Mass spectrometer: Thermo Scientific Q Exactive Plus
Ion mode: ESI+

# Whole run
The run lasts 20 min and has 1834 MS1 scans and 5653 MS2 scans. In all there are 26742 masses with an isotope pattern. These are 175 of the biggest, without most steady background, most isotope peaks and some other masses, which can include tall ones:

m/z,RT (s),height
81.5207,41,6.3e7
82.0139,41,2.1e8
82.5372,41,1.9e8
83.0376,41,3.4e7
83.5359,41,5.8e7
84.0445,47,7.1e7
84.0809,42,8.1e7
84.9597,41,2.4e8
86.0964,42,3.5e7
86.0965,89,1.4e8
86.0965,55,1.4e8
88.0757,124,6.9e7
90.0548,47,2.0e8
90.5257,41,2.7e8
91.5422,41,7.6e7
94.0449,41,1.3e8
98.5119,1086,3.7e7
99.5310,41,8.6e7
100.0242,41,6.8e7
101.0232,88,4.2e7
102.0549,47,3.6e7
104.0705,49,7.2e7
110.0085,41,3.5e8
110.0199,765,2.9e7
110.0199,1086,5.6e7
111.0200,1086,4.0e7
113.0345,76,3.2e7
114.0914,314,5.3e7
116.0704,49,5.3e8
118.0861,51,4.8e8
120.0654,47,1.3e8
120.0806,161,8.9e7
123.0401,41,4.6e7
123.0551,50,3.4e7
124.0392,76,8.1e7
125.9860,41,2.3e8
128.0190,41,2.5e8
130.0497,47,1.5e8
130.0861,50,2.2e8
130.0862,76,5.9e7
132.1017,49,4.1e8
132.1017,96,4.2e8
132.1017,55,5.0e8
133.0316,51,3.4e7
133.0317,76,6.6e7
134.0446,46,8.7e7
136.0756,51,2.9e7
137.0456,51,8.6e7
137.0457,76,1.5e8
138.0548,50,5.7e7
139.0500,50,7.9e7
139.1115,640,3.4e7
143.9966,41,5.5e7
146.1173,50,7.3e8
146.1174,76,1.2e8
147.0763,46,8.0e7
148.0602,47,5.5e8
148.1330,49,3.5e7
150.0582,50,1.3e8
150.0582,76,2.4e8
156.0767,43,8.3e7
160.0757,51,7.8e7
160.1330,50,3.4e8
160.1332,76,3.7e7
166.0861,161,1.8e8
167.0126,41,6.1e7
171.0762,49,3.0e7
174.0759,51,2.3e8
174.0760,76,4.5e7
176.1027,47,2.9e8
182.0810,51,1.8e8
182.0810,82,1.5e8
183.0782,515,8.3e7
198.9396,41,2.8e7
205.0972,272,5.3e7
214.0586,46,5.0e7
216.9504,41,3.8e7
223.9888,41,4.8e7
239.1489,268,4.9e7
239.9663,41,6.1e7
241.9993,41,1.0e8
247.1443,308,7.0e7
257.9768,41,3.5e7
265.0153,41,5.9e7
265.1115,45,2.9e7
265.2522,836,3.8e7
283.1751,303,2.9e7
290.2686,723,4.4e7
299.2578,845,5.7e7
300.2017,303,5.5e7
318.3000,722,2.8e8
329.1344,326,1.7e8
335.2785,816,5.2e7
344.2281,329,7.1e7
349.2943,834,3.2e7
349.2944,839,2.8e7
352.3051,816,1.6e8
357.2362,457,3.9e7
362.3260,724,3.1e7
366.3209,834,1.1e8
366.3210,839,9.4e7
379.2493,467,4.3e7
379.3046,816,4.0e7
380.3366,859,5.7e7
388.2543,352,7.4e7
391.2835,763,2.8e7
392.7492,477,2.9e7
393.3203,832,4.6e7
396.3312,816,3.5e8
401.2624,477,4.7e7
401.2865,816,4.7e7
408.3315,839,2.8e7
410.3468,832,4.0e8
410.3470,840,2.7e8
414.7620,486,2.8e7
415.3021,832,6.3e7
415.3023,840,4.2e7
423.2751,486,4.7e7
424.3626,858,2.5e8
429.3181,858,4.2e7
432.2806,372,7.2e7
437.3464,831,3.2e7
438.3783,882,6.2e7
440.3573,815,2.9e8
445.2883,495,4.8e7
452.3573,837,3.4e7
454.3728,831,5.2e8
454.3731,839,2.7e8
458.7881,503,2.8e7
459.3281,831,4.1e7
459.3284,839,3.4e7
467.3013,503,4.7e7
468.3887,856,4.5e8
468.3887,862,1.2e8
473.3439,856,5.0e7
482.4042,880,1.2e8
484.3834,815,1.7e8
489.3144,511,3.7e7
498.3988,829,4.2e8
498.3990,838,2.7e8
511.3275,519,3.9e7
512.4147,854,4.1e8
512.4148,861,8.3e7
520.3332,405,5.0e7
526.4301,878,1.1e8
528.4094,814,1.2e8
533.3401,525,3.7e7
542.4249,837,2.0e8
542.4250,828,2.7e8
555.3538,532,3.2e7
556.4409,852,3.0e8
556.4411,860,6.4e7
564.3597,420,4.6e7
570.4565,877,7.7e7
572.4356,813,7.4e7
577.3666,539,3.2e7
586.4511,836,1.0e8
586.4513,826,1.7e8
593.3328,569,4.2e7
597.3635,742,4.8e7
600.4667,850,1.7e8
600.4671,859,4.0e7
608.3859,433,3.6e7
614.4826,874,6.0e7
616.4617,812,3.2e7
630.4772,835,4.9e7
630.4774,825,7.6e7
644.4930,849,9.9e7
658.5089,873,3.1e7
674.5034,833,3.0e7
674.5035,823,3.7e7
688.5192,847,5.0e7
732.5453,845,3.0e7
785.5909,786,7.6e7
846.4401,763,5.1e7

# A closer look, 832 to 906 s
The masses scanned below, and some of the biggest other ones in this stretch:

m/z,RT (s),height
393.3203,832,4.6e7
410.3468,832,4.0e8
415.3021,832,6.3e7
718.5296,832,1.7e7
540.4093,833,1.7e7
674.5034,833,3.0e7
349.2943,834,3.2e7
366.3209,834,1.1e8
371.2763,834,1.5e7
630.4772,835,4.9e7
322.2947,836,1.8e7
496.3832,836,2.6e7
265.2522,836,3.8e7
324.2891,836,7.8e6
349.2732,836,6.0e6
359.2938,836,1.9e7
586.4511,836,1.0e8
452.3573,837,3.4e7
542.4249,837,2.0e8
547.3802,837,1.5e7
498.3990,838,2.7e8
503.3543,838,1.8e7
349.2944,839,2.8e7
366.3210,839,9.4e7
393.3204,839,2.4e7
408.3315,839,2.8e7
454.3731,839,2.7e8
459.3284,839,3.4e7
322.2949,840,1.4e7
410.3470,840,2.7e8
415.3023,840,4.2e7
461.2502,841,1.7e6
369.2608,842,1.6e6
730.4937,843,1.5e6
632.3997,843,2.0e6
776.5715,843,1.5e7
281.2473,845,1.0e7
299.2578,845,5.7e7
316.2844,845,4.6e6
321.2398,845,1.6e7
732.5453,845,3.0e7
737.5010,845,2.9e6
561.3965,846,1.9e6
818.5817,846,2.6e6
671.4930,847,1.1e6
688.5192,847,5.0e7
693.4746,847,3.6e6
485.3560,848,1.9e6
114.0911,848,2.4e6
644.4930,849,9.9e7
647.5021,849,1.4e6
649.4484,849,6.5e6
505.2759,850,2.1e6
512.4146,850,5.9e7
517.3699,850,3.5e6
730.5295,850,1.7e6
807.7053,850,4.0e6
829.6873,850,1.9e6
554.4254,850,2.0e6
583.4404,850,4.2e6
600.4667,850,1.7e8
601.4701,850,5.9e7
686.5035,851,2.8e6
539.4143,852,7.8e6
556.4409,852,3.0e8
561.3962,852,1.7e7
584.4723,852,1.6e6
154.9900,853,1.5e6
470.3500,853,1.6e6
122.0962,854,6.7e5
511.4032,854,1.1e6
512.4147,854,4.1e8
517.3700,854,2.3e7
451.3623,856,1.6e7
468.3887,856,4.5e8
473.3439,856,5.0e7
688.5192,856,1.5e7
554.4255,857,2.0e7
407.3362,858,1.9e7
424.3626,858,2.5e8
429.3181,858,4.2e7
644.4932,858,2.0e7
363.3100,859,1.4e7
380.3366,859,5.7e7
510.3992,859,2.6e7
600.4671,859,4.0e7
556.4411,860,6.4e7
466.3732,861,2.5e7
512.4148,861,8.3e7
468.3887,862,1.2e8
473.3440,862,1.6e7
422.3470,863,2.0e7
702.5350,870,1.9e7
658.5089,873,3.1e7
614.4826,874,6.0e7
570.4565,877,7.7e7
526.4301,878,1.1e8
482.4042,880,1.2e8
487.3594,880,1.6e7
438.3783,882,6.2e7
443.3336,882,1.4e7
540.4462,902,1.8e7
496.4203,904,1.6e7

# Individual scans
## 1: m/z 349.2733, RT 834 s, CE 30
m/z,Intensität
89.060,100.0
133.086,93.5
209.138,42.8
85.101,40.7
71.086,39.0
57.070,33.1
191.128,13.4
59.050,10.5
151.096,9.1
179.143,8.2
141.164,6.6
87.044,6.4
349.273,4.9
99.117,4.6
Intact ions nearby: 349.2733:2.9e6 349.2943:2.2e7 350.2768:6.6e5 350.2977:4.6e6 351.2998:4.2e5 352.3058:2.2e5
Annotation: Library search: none. Formula: undetermined. Low-mass fragments fit 141.164 C10H21+, 89.060 C4H9O2+, 87.044 C4H7O2+, 85.101 C6H13+, 71.086 C5H11+, 59.050 C3H7O+, 57.070 C4H9+. The spectrum may be mixed.

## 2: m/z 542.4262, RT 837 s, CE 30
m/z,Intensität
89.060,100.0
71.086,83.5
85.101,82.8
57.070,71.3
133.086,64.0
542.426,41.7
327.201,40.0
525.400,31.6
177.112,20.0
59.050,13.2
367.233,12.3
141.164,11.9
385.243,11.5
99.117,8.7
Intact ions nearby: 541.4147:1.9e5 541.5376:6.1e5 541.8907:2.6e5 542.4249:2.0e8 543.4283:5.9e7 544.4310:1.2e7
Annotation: [M+NH4]+ of C27H56O9; a weak lead is CCCCCCCCCCOCC(C)OCCOCCOCCOCCOCCOCCOCCO or something close to it. Confidence 0.52.
Candidates for C27H56O9 [M+NH4]+, with the chance of each:
  CCCCCCCCCCOCC(C)OCCOCCOCCOCCOCCOCCOCCO, p=0.39
  CCCCCCCCCCOCCCOCCOCCOCCOCCOCCOCCOCCO (in silico), p=0.04
  CCCCCCCCCCCOCCOCCOCCOCCOCCOCCOCCOCCO, p=0.03
  none of these, p=0.54
Peak assignments:
  57.070 = C4H9+
  59.050 = C3H7O+
  71.086 = C5H11+
  85.101 = C6H13+
  89.060 = C4H9O2+
  99.117 = C7H15+
  141.164 = C10H21+
  177.112 = C8H17O4+
  327.201 = C14H31O8+
  385.243 = C17H37O9+ loss of C10H23N
  525.400 = C27H57O9+ loss of NH3
  542.426 = C27H60NO9+ (precursor)

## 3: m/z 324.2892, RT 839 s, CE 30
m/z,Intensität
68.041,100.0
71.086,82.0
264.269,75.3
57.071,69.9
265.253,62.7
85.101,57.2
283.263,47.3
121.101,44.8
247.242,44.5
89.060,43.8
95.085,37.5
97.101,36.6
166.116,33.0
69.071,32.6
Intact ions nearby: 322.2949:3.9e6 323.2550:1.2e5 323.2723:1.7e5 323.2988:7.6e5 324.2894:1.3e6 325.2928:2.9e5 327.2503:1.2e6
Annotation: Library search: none. Formula: undetermined. Precursor loses C2H4O2 to 264.269. Low-mass fragments fit 121.101 C9H13+, 97.101 C7H13+, 95.085 C7H11+, 89.060 C4H9O2+, 85.101 C6H13+, 71.086 C5H11+, 69.071 C5H9+, 57.071 C4H9+.

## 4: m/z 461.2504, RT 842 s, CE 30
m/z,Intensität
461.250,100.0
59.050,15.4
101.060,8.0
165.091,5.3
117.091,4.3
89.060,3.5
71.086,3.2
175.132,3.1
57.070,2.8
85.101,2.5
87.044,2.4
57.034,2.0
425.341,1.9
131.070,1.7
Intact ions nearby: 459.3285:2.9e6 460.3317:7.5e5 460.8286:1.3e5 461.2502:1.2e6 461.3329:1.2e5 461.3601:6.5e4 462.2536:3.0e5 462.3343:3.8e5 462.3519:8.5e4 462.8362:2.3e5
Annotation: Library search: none. Ranked ion formulas (unconfirmed): C19H42O10P+, score 0.46; C21H37N2O9+, score 0.12; C24H38NaO7+, score 0.11. Low-mass fragments fit 117.091 C6H13O2+, 101.060 C5H9O2+, 89.060 C4H9O2+, 87.044 C4H7O2+, 85.101 C6H13+, 71.086 C5H11+, 59.050 C3H7O+, 57.070 C4H9+, 57.034 C3H5O+.

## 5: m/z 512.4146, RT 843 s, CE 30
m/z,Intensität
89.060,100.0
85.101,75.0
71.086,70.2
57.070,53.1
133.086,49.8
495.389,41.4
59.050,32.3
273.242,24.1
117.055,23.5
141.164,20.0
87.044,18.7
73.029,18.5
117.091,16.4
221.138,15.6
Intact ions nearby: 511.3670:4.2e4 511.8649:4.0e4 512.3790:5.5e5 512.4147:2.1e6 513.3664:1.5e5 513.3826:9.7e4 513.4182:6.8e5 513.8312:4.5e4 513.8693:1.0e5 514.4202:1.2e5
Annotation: [M+NH4]+ of C26H54O8; a weak lead is Dodecylheptaglycol, CCCCCCCCCCCCOCCOCCOCCOCCOCCOCCOCCO or something close to it. Confidence 0.52. Class: Organooxygen compounds.
Peak assignments:
  57.070 = C4H9+
  59.050 = C3H7O+
  71.086 = C5H11+
  73.029 = C3H5O2+
  85.101 = C6H13+
  87.044 = C4H7O2+
  89.060 = C4H9O2+
  117.055 = C5H9O3+
  117.091 = C6H13O2+
  141.164 = C10H21+
  221.138 = C10H21O5+
  273.242 = C16H33O3+
  495.389 = C26H55O8+ loss of NH3

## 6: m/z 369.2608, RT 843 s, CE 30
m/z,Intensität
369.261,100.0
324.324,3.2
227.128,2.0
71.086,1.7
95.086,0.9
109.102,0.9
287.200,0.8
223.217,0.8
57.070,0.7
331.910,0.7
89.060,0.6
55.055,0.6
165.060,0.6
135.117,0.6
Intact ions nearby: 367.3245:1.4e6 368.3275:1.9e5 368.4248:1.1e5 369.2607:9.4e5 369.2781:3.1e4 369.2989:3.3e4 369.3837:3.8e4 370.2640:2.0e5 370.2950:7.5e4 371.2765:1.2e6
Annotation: The ion is C19H38NaO5+. This ion alone may not settle the call.

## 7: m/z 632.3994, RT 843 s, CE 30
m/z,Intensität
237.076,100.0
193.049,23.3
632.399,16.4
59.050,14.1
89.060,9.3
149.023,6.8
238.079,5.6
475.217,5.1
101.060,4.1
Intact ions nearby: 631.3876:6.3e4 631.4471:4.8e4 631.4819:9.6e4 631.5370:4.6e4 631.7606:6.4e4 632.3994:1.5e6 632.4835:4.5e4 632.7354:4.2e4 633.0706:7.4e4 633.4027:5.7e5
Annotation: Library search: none. Formula: undetermined. Low-mass fragments fit 89.060 C4H9O2+, 59.050 C3H7O+.

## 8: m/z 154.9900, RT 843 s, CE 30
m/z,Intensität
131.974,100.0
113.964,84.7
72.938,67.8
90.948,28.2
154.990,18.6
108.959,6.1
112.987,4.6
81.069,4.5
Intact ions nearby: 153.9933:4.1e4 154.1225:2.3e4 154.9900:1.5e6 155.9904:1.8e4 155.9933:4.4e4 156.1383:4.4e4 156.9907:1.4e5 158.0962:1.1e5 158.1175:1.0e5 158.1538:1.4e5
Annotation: Reads as inorganic or metal-containing ion. Confidence 0.80.

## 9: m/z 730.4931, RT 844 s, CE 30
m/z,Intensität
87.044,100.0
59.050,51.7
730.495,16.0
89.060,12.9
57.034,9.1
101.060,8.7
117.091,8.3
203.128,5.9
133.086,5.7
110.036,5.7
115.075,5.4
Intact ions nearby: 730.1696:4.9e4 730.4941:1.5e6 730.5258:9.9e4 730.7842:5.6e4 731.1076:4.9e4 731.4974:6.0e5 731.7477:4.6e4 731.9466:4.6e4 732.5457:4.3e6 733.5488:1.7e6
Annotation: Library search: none. Ranked ion formulas (unconfirmed): C39H72NO9S+, score 0.36. Low-mass fragments fit 117.091 C6H13O2+, 115.075 C6H11O2+, 101.060 C5H9O2+, 89.060 C4H9O2+, 87.044 C4H7O2+, 59.050 C3H7O+, 57.034 C3H5O+.

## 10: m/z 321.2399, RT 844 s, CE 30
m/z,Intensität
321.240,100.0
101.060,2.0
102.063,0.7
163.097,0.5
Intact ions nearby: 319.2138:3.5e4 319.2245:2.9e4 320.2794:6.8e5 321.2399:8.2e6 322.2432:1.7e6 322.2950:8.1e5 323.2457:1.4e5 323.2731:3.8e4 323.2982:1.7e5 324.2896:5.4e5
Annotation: Ion C18H34NaO3+, likely [M+Na]+ of C18H34O3; structure open. This ion alone may not settle the call. Confidence 0.91.
Peak assignments:
  101.060 = C5H9O2+
  321.240 = C18H34NaO3+ (precursor)

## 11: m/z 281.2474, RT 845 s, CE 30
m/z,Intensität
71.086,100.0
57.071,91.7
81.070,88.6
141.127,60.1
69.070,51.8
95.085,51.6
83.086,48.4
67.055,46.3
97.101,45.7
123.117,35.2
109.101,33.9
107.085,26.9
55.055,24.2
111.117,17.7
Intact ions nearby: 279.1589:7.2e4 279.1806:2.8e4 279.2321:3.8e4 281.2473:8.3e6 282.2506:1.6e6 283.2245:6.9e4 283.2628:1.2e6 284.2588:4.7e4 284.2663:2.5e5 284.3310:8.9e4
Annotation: The ion is C18H33O2+. Confidence 1.00.
Peak assignments:
  55.055 = C4H7+
  57.071 = C4H9+
  67.055 = C5H7+
  69.070 = C5H9+
  71.086 = C5H11+
  81.070 = C6H9+
  83.086 = C6H11+ loss of C12H22O2
  95.085 = C7H11+ loss of C11H22O2
  97.101 = C7H13+ loss of C11H20O2
  107.085 = C8H11+ loss of C10H22O2
  109.101 = C8H13+ loss of C10H20O2
  111.117 = C8H15+ loss of C10H18O2
  123.117 = C9H15+ loss of C9H18O2
  141.127 = C9H17O+ loss of C9H16O

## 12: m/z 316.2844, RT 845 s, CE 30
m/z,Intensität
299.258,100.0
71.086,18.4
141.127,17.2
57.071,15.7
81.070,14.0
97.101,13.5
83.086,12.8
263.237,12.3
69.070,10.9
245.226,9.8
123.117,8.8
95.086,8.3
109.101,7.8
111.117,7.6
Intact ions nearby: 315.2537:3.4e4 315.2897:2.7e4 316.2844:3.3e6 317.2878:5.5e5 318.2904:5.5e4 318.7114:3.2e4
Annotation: Elutes with scan 10, and the two masses fit one molecule, C18H34O3, as [M+Na]+ there and [M+NH4]+ here. So this ion is probably C18H38NO3+.
Peak assignments:
  57.071 = C4H9+
  69.070 = C5H9+
  71.086 = C5H11+
  81.070 = C6H9+
  83.086 = C6H11+
  95.086 = C7H11+
  97.101 = C7H13+
  109.101 = C8H13+
  111.117 = C8H15+
  123.117 = C9H15+
  141.127 = C9H17O+ loss of C9H21NO2
  245.226 = C18H29+
  263.237 = C18H31O+ loss of 2 H2O + NH3
  299.258 = C18H35O3+ loss of NH3

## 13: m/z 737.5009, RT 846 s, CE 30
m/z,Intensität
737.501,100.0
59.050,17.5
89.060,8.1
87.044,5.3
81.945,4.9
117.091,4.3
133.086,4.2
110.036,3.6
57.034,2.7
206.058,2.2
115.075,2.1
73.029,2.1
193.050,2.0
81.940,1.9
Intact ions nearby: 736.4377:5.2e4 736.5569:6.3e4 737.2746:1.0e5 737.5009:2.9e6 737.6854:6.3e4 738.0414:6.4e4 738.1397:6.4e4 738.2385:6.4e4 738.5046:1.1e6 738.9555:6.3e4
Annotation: Ion formula probably C36H74NaO13+. This ion alone may not settle the call. Confidence 0.70.
Peak assignments:
  57.034 = C3H5O+
  59.050 = C3H7O+
  73.029 = C3H5O2+
  87.044 = C4H7O2+
  89.060 = C4H9O2+
  110.036 = C6H6O2+•
  115.075 = C6H11O2+
  117.091 = C6H13O2+
  193.050 = C10H9O4+
  206.058 = C11H10O4+•
  737.501 = C36H74NaO13+ (precursor)

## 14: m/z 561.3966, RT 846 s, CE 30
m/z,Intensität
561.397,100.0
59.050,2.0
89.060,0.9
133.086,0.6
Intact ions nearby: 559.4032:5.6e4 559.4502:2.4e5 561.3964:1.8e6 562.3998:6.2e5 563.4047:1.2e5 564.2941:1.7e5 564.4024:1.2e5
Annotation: [M+Na]+ of C28H58O9; a weak lead is CCCCCCCCCCOCC(C)OCC(C)OCCOCCOCCOCCOCCOCCO or something close to it. This ion alone may not settle the call. Confidence 0.51.
Peak assignments:
  59.050 = C3H7O+
  89.060 = C4H9O2+
  561.397 = C28H58NaO9+ (precursor)

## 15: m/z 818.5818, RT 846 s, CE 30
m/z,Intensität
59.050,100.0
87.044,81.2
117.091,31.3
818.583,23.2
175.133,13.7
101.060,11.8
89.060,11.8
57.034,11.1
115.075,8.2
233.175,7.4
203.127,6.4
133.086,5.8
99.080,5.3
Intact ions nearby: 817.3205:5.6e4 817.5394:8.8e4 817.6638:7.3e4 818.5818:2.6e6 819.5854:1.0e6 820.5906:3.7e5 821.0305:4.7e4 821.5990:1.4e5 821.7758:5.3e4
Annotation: Ion formula probably C40H84NO15+. This spectrum alone may not be enough to confirm it. Confidence 0.62.
Candidates for C40H80O15 [M+NH4]+, with the chance of each:
  CCCCCCCCCCCCCC(=O)OCCOCCOCCOCCOCCOCCOCCOCCOCCOCCOCCOCCOCCO, p=0.41
  none of these, p=0.59
Peak assignments:
  57.034 = C3H5O+
  59.050 = C3H7O+
  87.044 = C4H7O2+
  89.060 = C4H9O2+
  99.080 = C6H11O+
  101.060 = C5H9O2+
  115.075 = C6H11O2+
  117.091 = C6H13O2+
  175.133 = C9H19O3+
  203.127 = C10H19O4+
  233.175 = C12H25O4+
  818.583 = C40H84NO15+ (precursor)

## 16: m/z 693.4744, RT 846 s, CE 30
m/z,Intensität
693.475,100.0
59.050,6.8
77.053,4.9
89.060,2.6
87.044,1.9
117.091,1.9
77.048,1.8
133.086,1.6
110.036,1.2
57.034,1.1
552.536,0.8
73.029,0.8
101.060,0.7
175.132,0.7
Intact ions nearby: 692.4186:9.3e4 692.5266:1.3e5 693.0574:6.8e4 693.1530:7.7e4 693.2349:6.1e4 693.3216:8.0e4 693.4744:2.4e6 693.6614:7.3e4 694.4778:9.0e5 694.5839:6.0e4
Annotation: Ion C34H70NaO12+, likely [M+Na]+ of C34H70O12; structure open. This ion alone may not settle the call. Confidence 0.78.
Peak assignments:
  57.034 = C3H5O+
  59.050 = C3H7O+
  73.029 = C3H5O2+
  87.044 = C4H7O2+
  89.060 = C4H9O2+
  101.060 = C5H9O2+
  110.036 = C6H6O2+•
  117.091 = C6H13O2+
  175.132 = C9H19O3+
  693.475 = C34H70NaO12+ (precursor)

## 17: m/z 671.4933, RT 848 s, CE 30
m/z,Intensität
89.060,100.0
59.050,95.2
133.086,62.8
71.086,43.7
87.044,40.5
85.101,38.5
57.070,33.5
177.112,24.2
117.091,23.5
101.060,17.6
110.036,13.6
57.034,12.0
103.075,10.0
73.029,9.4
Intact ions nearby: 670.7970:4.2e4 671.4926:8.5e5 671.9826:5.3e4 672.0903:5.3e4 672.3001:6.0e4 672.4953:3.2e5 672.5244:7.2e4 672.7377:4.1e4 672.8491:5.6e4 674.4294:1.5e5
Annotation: Comes out with scan 16, and together they fit one molecule, C34H70O12, as [M+Na]+ there and [M+H]+ here. So this ion is probably C34H71O12+.
Candidates for C34H70O12 [M+H]+, with the chance of each:
  CCCCCCCCCCOCC(C)OCC(C)OCCOCCOCCOCCOCCOCCOCCOCCOCCO (in silico), p=0.11
  CCCCCCCCCCCCOCCOCCOCCOCCOCCOCCOCCOCCOCCOCCOCCO, p=0.06
  none of these, p=0.83
Peak assignments:
  57.034 = C3H5O+
  57.070 = C4H9+
  59.050 = C3H7O+
  71.086 = C5H11+
  73.029 = C3H5O2+
  85.101 = C6H13+
  87.044 = C4H7O2+
  89.060 = C4H9O2+
  101.060 = C5H9O2+
  103.075 = C5H11O2+
  110.036 = C6H6O2+•
  117.091 = C6H13O2+
  177.112 = C8H17O4+

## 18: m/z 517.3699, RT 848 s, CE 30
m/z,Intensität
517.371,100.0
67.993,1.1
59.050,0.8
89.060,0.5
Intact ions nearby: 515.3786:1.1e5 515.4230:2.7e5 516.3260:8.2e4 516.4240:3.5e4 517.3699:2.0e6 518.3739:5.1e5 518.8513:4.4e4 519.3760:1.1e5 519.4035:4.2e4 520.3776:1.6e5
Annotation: Appears at about the same time as scan 5, and the two masses fit one molecule, C26H54O8, as [M+NH4]+ there and [M+Na]+ here. That would make the ion C26H54NaO8+.
Peak assignments:
  59.050 = C3H7O+
  89.060 = C4H9O2+
  517.371 = C26H54NaO8+ (precursor)

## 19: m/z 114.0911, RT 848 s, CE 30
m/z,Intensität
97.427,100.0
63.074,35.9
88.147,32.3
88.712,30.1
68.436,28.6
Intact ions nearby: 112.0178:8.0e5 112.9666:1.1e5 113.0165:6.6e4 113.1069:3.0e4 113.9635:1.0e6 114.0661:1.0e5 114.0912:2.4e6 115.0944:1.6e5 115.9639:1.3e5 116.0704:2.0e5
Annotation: Ion formula probably C6H12NO+. This scan alone may not settle the call. Much of the strong signal is not assigned to this ion.

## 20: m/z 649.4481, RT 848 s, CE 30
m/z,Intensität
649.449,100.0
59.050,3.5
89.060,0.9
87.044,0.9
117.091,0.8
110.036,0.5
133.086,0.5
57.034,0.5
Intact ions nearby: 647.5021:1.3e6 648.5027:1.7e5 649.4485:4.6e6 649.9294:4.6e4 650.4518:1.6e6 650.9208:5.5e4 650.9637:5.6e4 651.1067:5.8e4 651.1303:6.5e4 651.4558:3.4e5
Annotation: Ion C32H66NaO11+, likely [M+Na]+ of C32H66O11; structure open. This ion alone may not settle the call. Confidence 0.78.
Peak assignments:
  57.034 = C3H5O+
  59.050 = C3H7O+
  87.044 = C4H7O2+
  89.060 = C4H9O2+
  110.036 = C6H6O2+•
  117.091 = C6H13O2+
  649.449 = C32H66NaO11+ (precursor)

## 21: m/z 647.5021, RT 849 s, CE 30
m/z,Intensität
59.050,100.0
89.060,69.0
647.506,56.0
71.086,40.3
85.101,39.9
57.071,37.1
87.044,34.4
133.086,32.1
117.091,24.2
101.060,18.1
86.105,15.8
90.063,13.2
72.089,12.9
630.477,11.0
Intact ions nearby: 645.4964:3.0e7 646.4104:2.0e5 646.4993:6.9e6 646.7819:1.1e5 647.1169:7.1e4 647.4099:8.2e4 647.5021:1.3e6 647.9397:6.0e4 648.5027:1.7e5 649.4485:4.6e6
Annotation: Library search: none. Formula: undetermined. Precursor loses NH3 to 630.477. Low-mass fragments fit 117.091 C6H13O2+, 101.060 C5H9O2+, 89.060 C4H9O2+, 87.044 C4H7O2+, 85.101 C6H13+, 71.086 C5H11+, 59.050 C3H7O+, 57.071 C4H9+.

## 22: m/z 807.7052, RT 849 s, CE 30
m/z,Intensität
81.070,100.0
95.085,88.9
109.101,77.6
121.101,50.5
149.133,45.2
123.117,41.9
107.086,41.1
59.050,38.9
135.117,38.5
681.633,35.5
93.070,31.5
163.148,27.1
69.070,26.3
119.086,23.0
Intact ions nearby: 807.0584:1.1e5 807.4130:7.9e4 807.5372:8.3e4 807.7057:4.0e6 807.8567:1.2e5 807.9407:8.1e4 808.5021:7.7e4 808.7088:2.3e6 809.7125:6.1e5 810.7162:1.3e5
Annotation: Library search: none. Formula: undetermined. Low-mass fragments fit 163.148 C12H19+, 149.133 C11H17+, 135.117 C10H15+, 123.117 C9H15+, 121.101 C9H13+, 119.086 C9H11+, 109.101 C8H13+, 107.086 C8H11+, 95.085 C7H11+, 93.070 C7H9+, 81.070 C6H9+, 69.070 C5H9+, 59.050 C3H7O+.

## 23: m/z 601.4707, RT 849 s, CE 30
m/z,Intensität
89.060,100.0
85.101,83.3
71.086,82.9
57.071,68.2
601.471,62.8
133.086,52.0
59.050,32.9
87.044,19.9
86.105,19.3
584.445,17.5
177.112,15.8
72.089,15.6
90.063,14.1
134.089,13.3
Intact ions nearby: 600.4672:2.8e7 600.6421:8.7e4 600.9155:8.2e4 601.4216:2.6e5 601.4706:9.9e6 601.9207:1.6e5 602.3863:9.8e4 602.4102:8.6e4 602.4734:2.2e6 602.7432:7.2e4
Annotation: Likely Polidocanol, CCCCCCCCCCCCOCCOCCOCCOCCOCCOCCOCCOCCOCCO or a close isomer (C30H62O10, [M+NH4]+). What was isolated is the M+1 isotope of that ion. Confidence 0.85.

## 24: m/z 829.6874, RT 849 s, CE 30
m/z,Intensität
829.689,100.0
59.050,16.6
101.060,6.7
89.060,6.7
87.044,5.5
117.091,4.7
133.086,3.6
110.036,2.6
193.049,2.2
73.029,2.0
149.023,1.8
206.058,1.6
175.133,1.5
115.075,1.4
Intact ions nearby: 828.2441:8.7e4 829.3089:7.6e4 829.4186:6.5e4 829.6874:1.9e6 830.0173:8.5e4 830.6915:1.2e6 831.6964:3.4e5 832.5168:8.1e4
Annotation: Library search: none. Formula: undetermined. Low-mass fragments fit 117.091 C6H13O2+, 115.075 C6H11O2+, 101.060 C5H9O2+, 89.060 C4H9O2+, 87.044 C4H7O2+, 73.029 C3H5O2+, 59.050 C3H7O+.

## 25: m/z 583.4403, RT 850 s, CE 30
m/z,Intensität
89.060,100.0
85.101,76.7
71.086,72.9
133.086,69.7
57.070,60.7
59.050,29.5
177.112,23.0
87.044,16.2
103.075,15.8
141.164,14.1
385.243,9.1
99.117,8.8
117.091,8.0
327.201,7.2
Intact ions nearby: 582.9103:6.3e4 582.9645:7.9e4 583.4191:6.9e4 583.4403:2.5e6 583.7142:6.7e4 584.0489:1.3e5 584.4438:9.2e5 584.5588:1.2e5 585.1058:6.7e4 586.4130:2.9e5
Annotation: Likely Polidocanol, CCCCCCCCCCCCOCCOCCOCCOCCOCCOCCOCCOCCOCCO or a close isomer (C30H62O10, [M+H]+). Confidence 0.84. Class: Organooxygen compounds.
Peak assignments:
  57.070 = C4H9+
  59.050 = C3H7O+
  71.086 = C5H11+
  85.101 = C6H13+
  87.044 = C4H7O2+
  89.060 = C4H9O2+
  99.117 = C7H15+
  103.075 = C5H11O2+
  117.091 = C6H13O2+
  141.164 = C10H21+
  177.112 = C8H17O4+
  327.201 = C14H31O8+
  385.243 = C17H37O9+ loss of C13H26O

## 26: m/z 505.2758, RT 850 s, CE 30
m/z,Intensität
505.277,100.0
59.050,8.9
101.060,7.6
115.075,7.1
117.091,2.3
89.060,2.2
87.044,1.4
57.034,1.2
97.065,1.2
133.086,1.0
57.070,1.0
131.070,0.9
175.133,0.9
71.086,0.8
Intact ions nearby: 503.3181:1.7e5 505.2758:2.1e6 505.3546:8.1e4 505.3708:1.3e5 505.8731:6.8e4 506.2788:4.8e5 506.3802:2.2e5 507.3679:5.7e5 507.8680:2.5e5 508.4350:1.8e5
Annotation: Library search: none. Ranked ion formulas (unconfirmed): C26H42NaO8+, score 0.09. Low-mass fragments fit 115.075 C6H11O2+, 101.060 C5H9O2+, 97.065 C6H9O+, 89.060 C4H9O2+, 87.044 C4H7O2+, 71.086 C5H11+, 59.050 C3H7O+, 57.070 C4H9+, 57.034 C3H5O+.

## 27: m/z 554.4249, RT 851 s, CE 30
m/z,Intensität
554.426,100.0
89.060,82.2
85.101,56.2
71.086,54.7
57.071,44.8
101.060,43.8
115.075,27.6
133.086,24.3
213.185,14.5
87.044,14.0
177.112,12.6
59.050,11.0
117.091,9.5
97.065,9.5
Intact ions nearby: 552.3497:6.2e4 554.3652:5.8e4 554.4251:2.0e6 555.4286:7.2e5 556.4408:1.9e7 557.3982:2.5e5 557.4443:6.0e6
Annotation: Ion C28H60NO9+, likely [M+NH4]+ of C28H56O9; structure open. Confidence 0.78.
Peak assignments:
  57.071 = C4H9+
  59.050 = C3H7O+
  71.086 = C5H11+
  85.101 = C6H13+
  87.044 = C4H7O2+
  89.060 = C4H9O2+
  97.065 = C6H9O+
  101.060 = C5H9O2+
  115.075 = C6H11O2+
  117.091 = C6H13O2+
  177.112 = C8H17O4+
  213.185 = C13H25O2+
  554.426 = C28H60NO9+ (precursor)

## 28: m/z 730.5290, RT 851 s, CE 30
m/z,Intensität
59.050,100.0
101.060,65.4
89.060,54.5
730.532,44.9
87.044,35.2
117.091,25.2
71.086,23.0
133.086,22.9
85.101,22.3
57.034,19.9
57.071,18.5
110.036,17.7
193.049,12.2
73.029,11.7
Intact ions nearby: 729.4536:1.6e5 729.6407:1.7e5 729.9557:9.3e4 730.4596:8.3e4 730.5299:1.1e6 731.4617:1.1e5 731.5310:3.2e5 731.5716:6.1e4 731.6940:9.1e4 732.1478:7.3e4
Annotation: Ion C36H76NO13+, likely [M+NH4]+ of C36H72O13; structure open. This scan alone may not settle the call. Confidence 0.72.
Peak assignments:
  57.034 = C3H5O+
  57.071 = C4H9+
  59.050 = C3H7O+
  71.086 = C5H11+
  73.029 = C3H5O2+
  85.101 = C6H13+
  87.044 = C4H7O2+
  89.060 = C4H9O2+
  101.060 = C5H9O2+
  110.036 = C6H6O2+•
  117.091 = C6H13O2+
  193.049 = C10H9O4+
  730.532 = C36H76NO13+ (precursor)

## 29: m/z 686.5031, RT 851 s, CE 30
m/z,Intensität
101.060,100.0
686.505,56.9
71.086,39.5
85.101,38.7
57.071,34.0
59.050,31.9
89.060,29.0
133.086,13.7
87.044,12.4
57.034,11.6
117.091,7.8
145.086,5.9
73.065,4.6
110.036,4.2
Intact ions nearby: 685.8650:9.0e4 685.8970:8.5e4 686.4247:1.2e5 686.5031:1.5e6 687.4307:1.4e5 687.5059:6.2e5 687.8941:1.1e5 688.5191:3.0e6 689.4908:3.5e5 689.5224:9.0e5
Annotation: Ion formula probably C34H72NO12+. Confidence 0.50.
Peak assignments:
  57.034 = C3H5O+
  57.071 = C4H9+
  59.050 = C3H7O+
  71.086 = C5H11+
  73.065 = C4H9O+
  85.101 = C6H13+
  87.044 = C4H7O2+
  89.060 = C4H9O2+
  101.060 = C5H9O2+
  117.091 = C6H13O2+
  145.086 = C7H13O3+
  686.505 = C34H72NO12+ (precursor)

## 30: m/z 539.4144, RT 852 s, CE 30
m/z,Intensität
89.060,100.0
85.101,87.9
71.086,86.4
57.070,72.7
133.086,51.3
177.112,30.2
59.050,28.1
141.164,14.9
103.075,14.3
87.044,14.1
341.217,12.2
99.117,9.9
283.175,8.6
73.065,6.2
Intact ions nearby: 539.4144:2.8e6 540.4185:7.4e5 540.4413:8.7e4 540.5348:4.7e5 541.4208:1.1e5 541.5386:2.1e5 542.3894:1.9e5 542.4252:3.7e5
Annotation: Ion C28H59O9+, likely [M+H]+ of C28H58O9; structure open. Confidence 0.77.
Candidates for C28H58O9 [M+H]+, with the chance of each:
  CCCCCCCCCCOCC(C)OCC(C)OCCOCCOCCOCCOCCOCCO, p=0.46
  Octaethylene glycol monododecyl ether, CCCCCCCCCCCCOCCOCCOCCOCCOCCOCCOCCOCCO, p=0.07
  none of these, p=0.47
Peak assignments:
  57.070 = C4H9+
  59.050 = C3H7O+
  71.086 = C5H11+
  73.065 = C4H9O+
  85.101 = C6H13+
  87.044 = C4H7O2+
  89.060 = C4H9O2+
  99.117 = C7H15+
  103.075 = C5H11O2+
  141.164 = C10H21+
  177.112 = C8H17O4+
  283.175 = C12H27O7+
  341.217 = C15H33O8+ loss of C13H26O

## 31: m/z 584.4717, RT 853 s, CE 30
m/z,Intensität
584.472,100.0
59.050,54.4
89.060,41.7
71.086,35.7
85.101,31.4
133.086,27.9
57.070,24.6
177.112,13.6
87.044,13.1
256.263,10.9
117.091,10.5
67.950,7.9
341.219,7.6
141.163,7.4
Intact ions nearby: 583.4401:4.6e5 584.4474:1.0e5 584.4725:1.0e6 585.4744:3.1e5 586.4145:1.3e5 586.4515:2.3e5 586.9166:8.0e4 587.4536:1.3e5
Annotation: Ion formula probably C30H66NO9+. Confidence 0.80.
Peak assignments:
  57.070 = C4H9+
  59.050 = C3H7O+
  71.086 = C5H11+
  85.101 = C6H13+
  87.044 = C4H7O2+
  89.060 = C4H9O2+
  117.091 = C6H13O2+
  141.163 = C10H21+
  177.112 = C8H17O4+
  256.263 = C16H34NO+
  584.472 = C30H66NO9+ (precursor)

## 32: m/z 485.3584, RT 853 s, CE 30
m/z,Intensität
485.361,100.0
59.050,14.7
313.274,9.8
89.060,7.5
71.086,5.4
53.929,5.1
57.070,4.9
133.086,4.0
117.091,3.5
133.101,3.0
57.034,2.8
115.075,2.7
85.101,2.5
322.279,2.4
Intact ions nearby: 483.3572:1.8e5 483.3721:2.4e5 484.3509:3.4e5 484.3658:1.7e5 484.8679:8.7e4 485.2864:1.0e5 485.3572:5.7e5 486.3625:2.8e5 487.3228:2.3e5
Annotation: Ion formula probably C26H49N2O6+. This spectrum alone may not be enough to confirm it. Confidence 0.62.
Candidates for C26H48N2O6 [M+H]+, with the chance of each:
  CC1(C)CC(OC(=O)CCC(=O)OC2CC(C)(C)N(CCO)C(C)(C)C2)CC(C)(C)N1CCO, p=0.25
  CCON1C(C)(C)CC(OC(=O)CCC(=O)OC2CC(C)(C)N(OCC)C(C)(C)C2)CC1(C)C, p=0.06
  none of these, p=0.69
Peak assignments:
  57.034 = C3H5O+
  57.070 = C4H9+
  59.050 = C3H7O+
  71.086 = C5H11+
  85.101 = C6H13+
  115.075 = C6H11O2+
  117.091 = C6H13O2+
  313.274 = C19H37O3+ loss of C7H12N2O3
  485.361 = C26H49N2O6+ (precursor)

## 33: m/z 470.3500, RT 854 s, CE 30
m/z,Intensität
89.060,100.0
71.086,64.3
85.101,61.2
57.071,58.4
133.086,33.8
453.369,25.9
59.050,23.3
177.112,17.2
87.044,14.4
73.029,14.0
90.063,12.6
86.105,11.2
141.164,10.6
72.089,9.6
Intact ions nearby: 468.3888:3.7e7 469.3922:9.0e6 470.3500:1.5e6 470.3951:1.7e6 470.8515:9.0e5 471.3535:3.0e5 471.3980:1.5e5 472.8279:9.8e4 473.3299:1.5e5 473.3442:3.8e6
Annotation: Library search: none. Formula: undetermined. Low-mass fragments fit 141.164 C10H21+, 89.060 C4H9O2+, 87.044 C4H7O2+, 85.101 C6H13+, 73.029 C3H5O2+, 71.086 C5H11+, 59.050 C3H7O+, 57.071 C4H9+. The spectrum may be mixed.

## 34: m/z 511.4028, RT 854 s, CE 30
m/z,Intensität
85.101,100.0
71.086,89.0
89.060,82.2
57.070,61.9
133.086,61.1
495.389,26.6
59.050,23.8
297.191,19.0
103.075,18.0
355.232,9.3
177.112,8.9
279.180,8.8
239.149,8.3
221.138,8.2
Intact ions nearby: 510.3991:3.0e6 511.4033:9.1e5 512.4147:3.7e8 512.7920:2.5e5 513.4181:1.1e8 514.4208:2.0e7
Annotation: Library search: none. Formula: undetermined. Low-mass fragments fit 103.075 C5H11O2+, 89.060 C4H9O2+, 85.101 C6H13+, 71.086 C5H11+, 59.050 C3H7O+, 57.070 C4H9+.

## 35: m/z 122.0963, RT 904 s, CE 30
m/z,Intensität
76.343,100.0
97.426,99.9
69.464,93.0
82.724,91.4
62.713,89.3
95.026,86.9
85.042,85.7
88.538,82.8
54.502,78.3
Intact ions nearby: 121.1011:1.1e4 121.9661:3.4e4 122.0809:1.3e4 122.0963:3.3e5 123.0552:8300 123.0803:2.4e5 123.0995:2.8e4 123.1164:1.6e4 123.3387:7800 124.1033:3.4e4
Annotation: Ion formula probably C8H12N+. This scan alone may not settle the call. Much of the strong signal is not assigned to this ion.

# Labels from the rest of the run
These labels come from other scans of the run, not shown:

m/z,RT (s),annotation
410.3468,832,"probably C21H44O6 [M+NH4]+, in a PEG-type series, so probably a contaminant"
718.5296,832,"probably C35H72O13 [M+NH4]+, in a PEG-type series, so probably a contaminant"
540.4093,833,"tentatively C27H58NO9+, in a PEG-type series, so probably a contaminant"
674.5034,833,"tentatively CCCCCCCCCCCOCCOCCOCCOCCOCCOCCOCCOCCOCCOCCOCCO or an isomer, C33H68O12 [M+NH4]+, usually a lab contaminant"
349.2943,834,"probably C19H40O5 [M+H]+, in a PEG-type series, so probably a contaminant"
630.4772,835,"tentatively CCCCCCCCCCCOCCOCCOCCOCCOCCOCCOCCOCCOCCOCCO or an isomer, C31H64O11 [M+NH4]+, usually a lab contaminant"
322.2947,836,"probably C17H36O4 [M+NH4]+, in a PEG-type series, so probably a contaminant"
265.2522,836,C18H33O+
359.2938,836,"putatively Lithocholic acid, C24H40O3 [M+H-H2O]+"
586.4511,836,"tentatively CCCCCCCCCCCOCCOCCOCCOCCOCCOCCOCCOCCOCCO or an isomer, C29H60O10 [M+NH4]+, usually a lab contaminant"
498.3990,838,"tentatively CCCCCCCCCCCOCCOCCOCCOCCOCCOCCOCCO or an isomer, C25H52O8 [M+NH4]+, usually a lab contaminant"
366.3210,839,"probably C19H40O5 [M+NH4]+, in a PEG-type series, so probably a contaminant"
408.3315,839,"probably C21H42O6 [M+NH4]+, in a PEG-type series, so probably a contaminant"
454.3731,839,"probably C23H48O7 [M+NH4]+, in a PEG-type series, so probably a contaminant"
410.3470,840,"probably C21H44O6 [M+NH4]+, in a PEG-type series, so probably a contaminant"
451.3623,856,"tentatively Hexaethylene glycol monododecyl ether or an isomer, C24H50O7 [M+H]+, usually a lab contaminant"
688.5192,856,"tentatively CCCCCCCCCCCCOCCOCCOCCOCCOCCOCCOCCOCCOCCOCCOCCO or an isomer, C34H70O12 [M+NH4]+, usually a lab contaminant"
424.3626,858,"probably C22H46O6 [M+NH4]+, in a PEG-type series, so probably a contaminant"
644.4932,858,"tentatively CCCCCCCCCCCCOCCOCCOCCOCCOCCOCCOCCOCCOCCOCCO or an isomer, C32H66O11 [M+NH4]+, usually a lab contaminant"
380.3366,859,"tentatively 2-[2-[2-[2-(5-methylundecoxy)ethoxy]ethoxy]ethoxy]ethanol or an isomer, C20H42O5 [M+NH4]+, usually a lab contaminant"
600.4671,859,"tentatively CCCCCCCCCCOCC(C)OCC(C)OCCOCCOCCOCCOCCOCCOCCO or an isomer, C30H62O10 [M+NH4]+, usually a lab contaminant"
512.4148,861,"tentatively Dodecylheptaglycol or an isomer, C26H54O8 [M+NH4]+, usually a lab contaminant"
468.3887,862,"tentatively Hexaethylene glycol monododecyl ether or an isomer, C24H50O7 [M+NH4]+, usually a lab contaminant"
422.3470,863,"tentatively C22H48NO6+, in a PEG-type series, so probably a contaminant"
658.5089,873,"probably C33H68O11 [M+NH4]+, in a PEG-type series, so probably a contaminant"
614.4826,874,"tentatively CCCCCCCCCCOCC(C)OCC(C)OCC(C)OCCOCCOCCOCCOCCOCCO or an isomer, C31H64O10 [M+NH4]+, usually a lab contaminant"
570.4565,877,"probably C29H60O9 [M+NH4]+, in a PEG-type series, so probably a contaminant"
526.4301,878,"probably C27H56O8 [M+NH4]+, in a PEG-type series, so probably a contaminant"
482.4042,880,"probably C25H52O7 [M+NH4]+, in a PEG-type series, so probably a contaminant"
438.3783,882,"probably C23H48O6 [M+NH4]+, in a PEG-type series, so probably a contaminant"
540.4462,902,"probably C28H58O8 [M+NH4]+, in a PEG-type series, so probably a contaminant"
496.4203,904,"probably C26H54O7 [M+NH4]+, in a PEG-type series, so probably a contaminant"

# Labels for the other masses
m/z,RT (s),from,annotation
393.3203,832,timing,"probably [M+H]+ of the molecule that gives 410.3468 (C21H44O6), in a PEG-type series, so probably a contaminant"
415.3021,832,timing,"probably [M+Na]+ of the molecule that gives 410.3468 (C21H44O6), in a PEG-type series, so probably a contaminant"
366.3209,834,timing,"probably [M+NH4]+ of the molecule that gives 349.2943 (C19H40O5), in a PEG-type series, so probably a contaminant"
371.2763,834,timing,"probably [M+Na]+ of the molecule that gives 349.2943 (C19H40O5), in a PEG-type series, so probably a contaminant"
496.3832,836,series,"likely an ethoxylated polymer, in a series with steps of C2H4O"
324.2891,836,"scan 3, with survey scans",probably an isotope peak of 322.2947
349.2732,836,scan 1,not assigned
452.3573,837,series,"likely an ethoxylated polymer, in a series with steps of C2H4O"
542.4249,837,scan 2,"tentatively CCCCCCCCCCOCC(C)OCCOCCOCCOCCOCCOCCOCCO or an isomer, C27H56O9 [M+NH4]+, usually a lab contaminant"
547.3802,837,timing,"probably [M+Na]+ of the molecule that gives 542.4249 (tentatively CCCCCCCCCCOCC(C)OCCOCCOCCOCCOCCOCCOCCO or an isomer), usually a lab contaminant"
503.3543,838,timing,"probably [M+Na]+ of the molecule that gives 498.3990 (tentatively CCCCCCCCCCCOCCOCCOCCOCCOCCOCCOCCO or an isomer), usually a lab contaminant"
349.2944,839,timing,"probably [M+H]+ of the molecule that gives 366.3210 (C19H40O5), in a PEG-type series, so probably a contaminant"
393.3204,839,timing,"probably [M+H]+ of the molecule that gives 410.3470 (C21H44O6), in a PEG-type series, so probably a contaminant"
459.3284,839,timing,"probably [M+Na]+ of the molecule that gives 454.3731 (C23H48O7), in a PEG-type series, so probably a contaminant"
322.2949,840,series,"likely an ethoxylated polymer, in a series with steps of C2H4O"
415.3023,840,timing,"probably [M+Na]+ of the molecule that gives 410.3470 (C21H44O6), in a PEG-type series, so probably a contaminant"
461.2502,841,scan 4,not assigned
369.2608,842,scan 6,probably C19H38NaO5+
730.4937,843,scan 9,not assigned
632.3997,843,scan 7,not assigned
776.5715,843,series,"likely an ethoxylated polymer, in a series with steps of C2H4O"
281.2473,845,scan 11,C18H33O2+
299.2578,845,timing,probably [M+H]+ of the molecule that gives 321.2398 (C18H34O3)
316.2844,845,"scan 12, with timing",probably [M+NH4]+ of the molecule that gives 321.2398 (C18H34O3)
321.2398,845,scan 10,probably C18H34O3 [M+Na]+
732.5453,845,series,"likely an ethoxylated polymer, in a series with steps of C2H4O"
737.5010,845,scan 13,"tentatively C36H74NaO13+, in a PEG-type series, so probably a contaminant"
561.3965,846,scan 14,"tentatively CCCCCCCCCCOCC(C)OCC(C)OCCOCCOCCOCCOCCOCCO or an isomer, C28H58O9 [M+Na]+, usually a lab contaminant"
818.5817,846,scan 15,tentatively C40H84NO15+
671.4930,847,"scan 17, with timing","probably [M+H]+ of the molecule that gives 693.4746 (C34H70O12), in a PEG-type series, so probably a contaminant"
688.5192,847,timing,"probably [M+NH4]+ of the molecule that gives 693.4746 (C34H70O12), in a PEG-type series, so probably a contaminant"
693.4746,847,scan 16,"probably C34H70O12 [M+Na]+, in a PEG-type series, so probably a contaminant"
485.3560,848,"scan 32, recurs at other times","tentatively C26H49N2O6+ (perhaps background, or a peak's tail)"
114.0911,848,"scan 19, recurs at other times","tentatively C6H12NO+ (the spectrum may be mixed) (perhaps background, or a peak's tail)"
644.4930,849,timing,"probably [M+NH4]+ of the molecule that gives 649.4484 (C32H66O11), in a PEG-type series, so probably a contaminant"
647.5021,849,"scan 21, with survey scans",probably an isotope peak of 644.4930
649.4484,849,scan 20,"probably C32H66O11 [M+Na]+, in a PEG-type series, so probably a contaminant"
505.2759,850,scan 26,not assigned
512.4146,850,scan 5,"tentatively Dodecylheptaglycol or an isomer, C26H54O8 [M+NH4]+, usually a lab contaminant"
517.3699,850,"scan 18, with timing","probably [M+Na]+ of the molecule that gives 512.4146 (tentatively Dodecylheptaglycol or an isomer), usually a lab contaminant"
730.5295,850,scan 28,probably C36H72O13 [M+NH4]+
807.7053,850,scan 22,not assigned
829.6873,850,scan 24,not assigned
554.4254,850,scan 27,"probably C28H56O9 [M+NH4]+, in a PEG-type series, so probably a contaminant"
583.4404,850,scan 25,"likely Polidocanol or an isomer, C30H62O10 [M+H]+, usually a lab contaminant"
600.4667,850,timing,"probably [M+NH4]+ of the molecule that gives 583.4404 (likely Polidocanol or an isomer), usually a lab contaminant"
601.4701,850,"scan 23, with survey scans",probably an isotope peak of 600.4667
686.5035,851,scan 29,"tentatively C34H72NO12+, in a PEG-type series, so probably a contaminant"
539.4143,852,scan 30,"probably C28H58O9 [M+H]+, in a PEG-type series, so probably a contaminant"
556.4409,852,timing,"probably [M+NH4]+ of the molecule that gives 539.4143 (C28H58O9), in a PEG-type series, so probably a contaminant"
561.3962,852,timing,"probably [M+Na]+ of the molecule that gives 539.4143 (C28H58O9), in a PEG-type series, so probably a contaminant"
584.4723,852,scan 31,tentatively C30H66NO9+
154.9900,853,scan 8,probably an inorganic or metal-containing ion
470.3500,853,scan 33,not assigned
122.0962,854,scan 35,tentatively C8H12N+ (the spectrum may be mixed)
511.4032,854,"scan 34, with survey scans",probably an isotope peak of 510.3990
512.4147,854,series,"likely an ethoxylated polymer, in a series with steps of C2H4O"
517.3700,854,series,"likely an ethoxylated polymer, in a series with steps of C2H4O"
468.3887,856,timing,"probably [M+NH4]+ of the molecule that gives 451.3623 (tentatively Hexaethylene glycol monododecyl ether or an isomer), usually a lab contaminant"
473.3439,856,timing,"probably [M+Na]+ of the molecule that gives 451.3623 (tentatively Hexaethylene glycol monododecyl ether or an isomer), usually a lab contaminant"
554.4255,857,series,"likely an ethoxylated polymer, in a series with steps of C2H4O"
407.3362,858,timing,"probably [M+H]+ of the molecule that gives 424.3626 (C22H46O6), in a PEG-type series, so probably a contaminant"
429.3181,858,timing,"probably [M+Na]+ of the molecule that gives 424.3626 (C22H46O6), in a PEG-type series, so probably a contaminant"
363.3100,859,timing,"probably [M+H]+ of the molecule that gives 380.3366 (C20H42O5), usually a lab contaminant"
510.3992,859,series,"likely an ethoxylated polymer, in a series with steps of C2H4O"
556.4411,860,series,"likely an ethoxylated polymer, in a series with steps of C2H4O"
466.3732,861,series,"likely an ethoxylated polymer, in a series with steps of C2H4O"
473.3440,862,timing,"probably [M+Na]+ of the molecule that gives 468.3887 (tentatively Hexaethylene glycol monododecyl ether or an isomer), usually a lab contaminant"
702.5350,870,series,"likely an ethoxylated polymer, in a series with steps of C2H4O"
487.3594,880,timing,"probably [M+Na]+ of the molecule that gives 482.4042 (C25H52O7), in a PEG-type series, so probably a contaminant"
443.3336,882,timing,"probably [M+Na]+ of the molecule that gives 438.3783 (C23H48O6), in a PEG-type series, so probably a contaminant"

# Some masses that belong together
- At 832 s, 3 masses probably come from one molecule, C21H44O6, in a PEG-type series, so probably a contaminant: 410.3468 [M+NH4]+, 393.3203 [M+H]+ and 415.3021 [M+Na]+.
- At 834 s, 3 masses probably come from one molecule, C19H40O5, in a PEG-type series, so probably a contaminant: 349.2943 [M+H]+, 371.2763 [M+Na]+ and 366.3209 [M+NH4]+.
- At 837 s, 2 masses probably come from one molecule, tentatively CCCCCCCCCCOCC(C)OCCOCCOCCOCCOCCOCCOCCO or an isomer (C27H56O9), usually a lab contaminant: 542.4249 [M+NH4]+ and 547.3802 [M+Na]+.
- At 838 s, 2 masses probably come from one molecule, tentatively CCCCCCCCCCCOCCOCCOCCOCCOCCOCCOCCO or an isomer (C25H52O8), usually a lab contaminant: 498.3990 [M+NH4]+ and 503.3543 [M+Na]+.
- At 839 s, 2 masses probably come from one molecule, C23H48O7, in a PEG-type series, so probably a contaminant: 454.3731 [M+NH4]+ and 459.3284 [M+Na]+.
- At 839 s, 2 masses probably come from one molecule, C19H40O5, in a PEG-type series, so probably a contaminant: 366.3210 [M+NH4]+ and 349.2944 [M+H]+.
- At 840 s, 3 masses probably come from one molecule, C21H44O6, in a PEG-type series, so probably a contaminant: 410.3470 [M+NH4]+, 393.3204 [M+H]+ and 415.3023 [M+Na]+.
- At 845 s, 3 masses probably come from one molecule, C18H34O3: 321.2398 [M+Na]+, 299.2578 [M+H]+ and 316.2844 [M+NH4]+.
- At 847 s, 3 masses probably come from one molecule, C34H70O12, in a PEG-type series, so probably a contaminant: 693.4746 [M+Na]+, 671.4930 [M+H]+ and 688.5192 [M+NH4]+.
- At 849 s, 2 masses probably come from one molecule, C32H66O11, in a PEG-type series, so probably a contaminant: 649.4484 [M+Na]+ and 644.4930 [M+NH4]+.
- At 850 s, 2 masses probably come from one molecule, tentatively Dodecylheptaglycol or an isomer (C26H54O8), usually a lab contaminant: 512.4146 [M+NH4]+ and 517.3699 [M+Na]+.
- At 850 s, 2 masses probably come from one molecule, likely Polidocanol or an isomer (C30H62O10), usually a lab contaminant: 583.4404 [M+H]+ and 600.4667 [M+NH4]+.
- At 852 s, 3 masses probably come from one molecule, C28H58O9, in a PEG-type series, so probably a contaminant: 539.4143 [M+H]+, 561.3962 [M+Na]+ and 556.4409 [M+NH4]+.
- At 856 s, 3 masses probably come from one molecule, tentatively Hexaethylene glycol monododecyl ether or an isomer (C24H50O7), usually a lab contaminant: 451.3623 [M+H]+, 473.3439 [M+Na]+ and 468.3887 [M+NH4]+.
- At 858 s, 3 masses probably come from one molecule, C22H46O6, in a PEG-type series, so probably a contaminant: 424.3626 [M+NH4]+, 407.3362 [M+H]+ and 429.3181 [M+Na]+.
- At 859 s, 2 masses probably come from one molecule, tentatively 2-[2-[2-[2-(5-methylundecoxy)ethoxy]ethoxy]ethoxy]ethanol or an isomer (C20H42O5), usually a lab contaminant: 380.3366 [M+NH4]+ and 363.3100 [M+H]+.
- At 862 s, 2 masses probably come from one molecule, tentatively Hexaethylene glycol monododecyl ether or an isomer (C24H50O7), usually a lab contaminant: 468.3887 [M+NH4]+ and 473.3440 [M+Na]+.
- At 880 s, 2 masses probably come from one molecule, C25H52O7, in a PEG-type series, so probably a contaminant: 482.4042 [M+NH4]+ and 487.3594 [M+Na]+.
- At 882 s, 2 masses probably come from one molecule, C23H48O6, in a PEG-type series, so probably a contaminant: 438.3783 [M+NH4]+ and 443.3336 [M+Na]+.